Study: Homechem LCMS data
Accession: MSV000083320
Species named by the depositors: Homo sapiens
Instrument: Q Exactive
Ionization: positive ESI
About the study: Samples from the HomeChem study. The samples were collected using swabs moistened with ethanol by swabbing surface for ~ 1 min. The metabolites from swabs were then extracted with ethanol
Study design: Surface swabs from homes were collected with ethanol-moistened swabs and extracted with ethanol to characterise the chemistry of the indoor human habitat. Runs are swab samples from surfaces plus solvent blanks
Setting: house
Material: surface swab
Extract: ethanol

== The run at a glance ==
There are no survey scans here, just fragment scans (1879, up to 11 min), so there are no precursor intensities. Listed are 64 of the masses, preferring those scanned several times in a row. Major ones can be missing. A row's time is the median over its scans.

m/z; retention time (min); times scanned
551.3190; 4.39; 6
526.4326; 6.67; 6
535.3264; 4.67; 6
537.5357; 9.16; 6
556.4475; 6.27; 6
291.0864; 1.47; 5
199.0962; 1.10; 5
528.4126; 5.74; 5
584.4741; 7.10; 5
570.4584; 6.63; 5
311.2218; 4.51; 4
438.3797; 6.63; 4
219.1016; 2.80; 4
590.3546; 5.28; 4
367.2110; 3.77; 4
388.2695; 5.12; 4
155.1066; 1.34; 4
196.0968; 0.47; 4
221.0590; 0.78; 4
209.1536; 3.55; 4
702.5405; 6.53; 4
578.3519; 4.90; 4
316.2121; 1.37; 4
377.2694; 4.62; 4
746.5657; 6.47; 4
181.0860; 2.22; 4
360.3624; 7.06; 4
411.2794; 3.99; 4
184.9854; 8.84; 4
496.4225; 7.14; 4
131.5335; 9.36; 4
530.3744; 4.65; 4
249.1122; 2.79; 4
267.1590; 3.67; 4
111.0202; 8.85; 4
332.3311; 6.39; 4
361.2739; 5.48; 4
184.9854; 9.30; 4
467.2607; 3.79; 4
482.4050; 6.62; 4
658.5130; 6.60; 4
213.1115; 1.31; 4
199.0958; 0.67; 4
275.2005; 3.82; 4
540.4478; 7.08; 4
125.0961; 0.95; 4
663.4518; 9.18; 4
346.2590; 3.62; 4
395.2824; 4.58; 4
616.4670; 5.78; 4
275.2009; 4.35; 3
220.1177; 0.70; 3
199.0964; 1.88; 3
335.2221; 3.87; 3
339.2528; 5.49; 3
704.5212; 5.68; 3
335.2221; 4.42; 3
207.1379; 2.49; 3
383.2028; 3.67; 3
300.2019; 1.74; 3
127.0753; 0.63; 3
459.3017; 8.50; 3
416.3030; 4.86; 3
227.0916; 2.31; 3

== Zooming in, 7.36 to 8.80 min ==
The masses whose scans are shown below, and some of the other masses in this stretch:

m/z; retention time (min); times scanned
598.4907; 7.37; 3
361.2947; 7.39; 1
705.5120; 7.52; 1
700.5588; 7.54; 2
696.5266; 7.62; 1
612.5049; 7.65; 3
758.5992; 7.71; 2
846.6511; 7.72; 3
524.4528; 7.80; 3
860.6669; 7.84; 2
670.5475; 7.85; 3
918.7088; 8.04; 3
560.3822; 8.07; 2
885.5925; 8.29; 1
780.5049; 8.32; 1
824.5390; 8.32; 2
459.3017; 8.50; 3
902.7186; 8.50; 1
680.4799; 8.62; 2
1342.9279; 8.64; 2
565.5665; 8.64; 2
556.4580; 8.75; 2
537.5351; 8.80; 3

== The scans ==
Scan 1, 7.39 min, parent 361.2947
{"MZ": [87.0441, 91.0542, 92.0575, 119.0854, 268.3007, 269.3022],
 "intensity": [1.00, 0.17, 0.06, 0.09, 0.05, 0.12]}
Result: Ion C20H41O5+, likely [M+H]+ of C20H40O5; structure open. Estimated probability 0.71.
Fragment ions:
87.0441: C4H7O2+
91.0542: C7H7+
119.0854: C9H11+
Chance of each structure for C20H40O5 [M+H]+:
2-[2-(2-dodecoxyethoxy)ethoxy]ethyl acetate, CCCCCCCCCCCCOCCOCCOCCOC(C)=O: 36%
not listed: 64%

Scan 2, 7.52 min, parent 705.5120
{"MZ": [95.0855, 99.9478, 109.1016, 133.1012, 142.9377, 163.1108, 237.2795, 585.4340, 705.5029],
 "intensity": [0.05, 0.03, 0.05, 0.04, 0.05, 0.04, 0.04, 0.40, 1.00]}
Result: Ion C36H74NaO11+, likely [M+Na]+ of C36H74O11; structure open. Another ion of the same compound would help confirm this. Estimated probability 0.75.
Fragment ions:
95.0855: C7H11+
109.1016: C8H13+
133.1012: C10H13+
163.1108: C11H15O+

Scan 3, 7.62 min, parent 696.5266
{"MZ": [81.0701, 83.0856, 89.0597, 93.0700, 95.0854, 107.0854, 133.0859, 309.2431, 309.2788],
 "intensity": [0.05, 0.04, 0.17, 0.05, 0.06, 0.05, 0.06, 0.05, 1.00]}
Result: [M+NH4]+ of C36H70O11; a weak lead is CCCCCCCCC=CCCCCCCCC(=O)OCCOCCOCCOCCOCCOCCOCCOCCOCCO or something close to it. Estimated probability 0.62. Class: Fatty Acyls.
Fragment ions:
81.0701: C6H9+
83.0856: C6H11+
89.0597: C4H9O2+
93.0700: C7H9+
95.0854: C7H11+
107.0854: C8H11+
133.0859: C6H13O3+
309.2431: C19H33O3+
309.2788: C20H37O2+

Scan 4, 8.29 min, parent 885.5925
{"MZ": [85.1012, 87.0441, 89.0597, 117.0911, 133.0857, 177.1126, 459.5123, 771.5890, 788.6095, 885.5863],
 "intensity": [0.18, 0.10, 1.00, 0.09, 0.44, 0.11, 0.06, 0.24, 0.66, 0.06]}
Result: Small ions: 133.0857 C6H13O3+, 117.0911 C6H13O2+, 89.0597 C4H9O2+, 87.0441 C4H7O2+, 85.1012 C6H13+.

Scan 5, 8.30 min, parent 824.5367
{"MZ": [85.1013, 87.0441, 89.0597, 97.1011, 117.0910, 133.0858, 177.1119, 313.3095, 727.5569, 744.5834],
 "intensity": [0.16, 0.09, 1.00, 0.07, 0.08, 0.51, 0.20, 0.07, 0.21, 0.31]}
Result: Ion C38H82NO15S+, likely [M+NH4]+ of C38H78O15S; structure open. Estimated probability 0.75.
Fragment ions:
85.1013: C6H13+
87.0441: C4H7O2+
89.0597: C4H9O2+
97.1011: C7H13+
117.0910: C6H13O2+
133.0858: C6H13O3+
177.1119: C8H17O4+
313.3095: C20H41O2+
727.5569: C38H79O12+
Chance of each structure for C38H78O15S [M+NH4]+:
CCCCCCCCCCCCCCCCOCCOCCOCCOCCOCCOCCOCCOCCOCCOCCOCCOS(=O)(=O)O (in silico): 16%
not listed: 84%

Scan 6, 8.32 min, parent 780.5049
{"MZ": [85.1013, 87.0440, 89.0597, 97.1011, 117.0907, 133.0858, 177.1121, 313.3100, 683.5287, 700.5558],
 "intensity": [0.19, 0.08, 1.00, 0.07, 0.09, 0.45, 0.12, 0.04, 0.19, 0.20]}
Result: Small ions: 133.0858 C6H13O3+, 117.0907 C6H13O2+, 97.1011 C7H13+, 89.0597 C4H9O2+, 87.0440 C4H7O2+, 85.1013 C6H13+.

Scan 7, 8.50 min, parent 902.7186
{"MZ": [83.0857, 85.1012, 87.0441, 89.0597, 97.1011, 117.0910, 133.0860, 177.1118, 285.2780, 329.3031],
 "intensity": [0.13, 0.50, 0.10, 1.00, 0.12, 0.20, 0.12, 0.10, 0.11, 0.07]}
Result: Small ions: 133.0860 C6H13O3+, 117.0910 C6H13O2+, 97.1011 C7H13+, 89.0597 C4H9O2+, 87.0441 C4H7O2+, 85.1012 C6H13+, 83.0857 C6H11+.

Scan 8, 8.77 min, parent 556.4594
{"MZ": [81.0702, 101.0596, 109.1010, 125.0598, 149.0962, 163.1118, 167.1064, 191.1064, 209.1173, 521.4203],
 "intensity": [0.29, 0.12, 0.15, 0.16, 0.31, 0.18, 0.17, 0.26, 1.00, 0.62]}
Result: Ion C32H62NO6+, likely [M+NH4]+ of C32H58O6; structure open. Estimated probability 0.78.
Fragment ions:
81.0702: C6H9+
101.0596: C5H9O2+
109.1010: C8H13+
125.0598: C7H9O2+
149.0962: C10H13O+
163.1118: C11H15O+
167.1064: C10H15O2+
191.1064: C12H15O2+
209.1173: C12H17O3+
521.4203: C32H57O5+

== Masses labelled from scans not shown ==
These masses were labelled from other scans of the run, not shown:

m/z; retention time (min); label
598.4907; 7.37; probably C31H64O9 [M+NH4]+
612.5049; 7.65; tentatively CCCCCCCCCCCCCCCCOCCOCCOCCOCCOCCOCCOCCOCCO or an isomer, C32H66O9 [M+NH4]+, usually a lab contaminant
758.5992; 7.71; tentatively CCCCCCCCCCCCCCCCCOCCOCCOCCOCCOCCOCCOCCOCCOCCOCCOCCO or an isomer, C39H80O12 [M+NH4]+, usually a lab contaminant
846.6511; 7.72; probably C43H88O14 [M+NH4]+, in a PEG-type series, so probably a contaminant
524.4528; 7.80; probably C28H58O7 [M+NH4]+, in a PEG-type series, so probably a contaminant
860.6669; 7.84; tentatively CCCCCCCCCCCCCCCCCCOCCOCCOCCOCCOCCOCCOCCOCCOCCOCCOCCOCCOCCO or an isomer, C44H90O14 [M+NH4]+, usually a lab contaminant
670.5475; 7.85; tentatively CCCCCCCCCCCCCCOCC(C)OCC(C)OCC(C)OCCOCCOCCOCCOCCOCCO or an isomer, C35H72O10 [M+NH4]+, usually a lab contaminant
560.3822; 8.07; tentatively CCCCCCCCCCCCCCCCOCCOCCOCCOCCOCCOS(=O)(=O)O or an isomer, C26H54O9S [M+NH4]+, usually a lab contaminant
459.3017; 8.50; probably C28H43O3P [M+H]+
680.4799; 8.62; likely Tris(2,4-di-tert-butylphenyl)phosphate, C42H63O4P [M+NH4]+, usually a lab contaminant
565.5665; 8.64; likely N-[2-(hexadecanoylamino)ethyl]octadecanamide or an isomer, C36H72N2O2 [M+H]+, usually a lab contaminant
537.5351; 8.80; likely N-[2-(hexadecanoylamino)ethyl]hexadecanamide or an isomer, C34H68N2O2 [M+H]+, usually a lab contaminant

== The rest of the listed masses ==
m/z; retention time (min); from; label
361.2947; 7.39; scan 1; probably C20H40O5 [M+H]+
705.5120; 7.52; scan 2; probably C36H74O11 [M+Na]+
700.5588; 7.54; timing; probably [M+NH4]+ of the molecule that gives 705.5120 (C36H74O11)
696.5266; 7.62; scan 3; tentatively CCCCCCCCC=CCCCCCCCC(=O)OCCOCCOCCOCCOCCOCCOCCOCCOCCO or an isomer, C36H70O11 [M+NH4]+, usually a lab contaminant
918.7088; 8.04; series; probably a PEG-type polymer or detergent, one of a series 44.026 Da apart in neutral mass
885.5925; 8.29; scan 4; unlabelled
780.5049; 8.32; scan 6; unlabelled
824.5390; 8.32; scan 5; probably C38H78O15S [M+NH4]+
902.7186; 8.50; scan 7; unlabelled
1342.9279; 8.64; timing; probably [2M+NH4]+ of the molecule that gives 680.4799 (likely Tris(2,4-di-tert-butylphenyl)phosphate), usually a lab contaminant
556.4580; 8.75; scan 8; probably C32H58O6 [M+NH4]+

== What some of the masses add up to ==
- At 7.52 min, 2 masses probably come from one molecule, C36H74O11: 705.5120 [M+Na]+ and 700.5588 [M+NH4]+.
- At 8.62 min, 2 masses probably come from one molecule, likely Tris(2,4-di-tert-butylphenyl)phosphate (C42H63O4P), usually a lab contaminant: 680.4799 [M+NH4]+ and 1342.9279 [2M+NH4]+.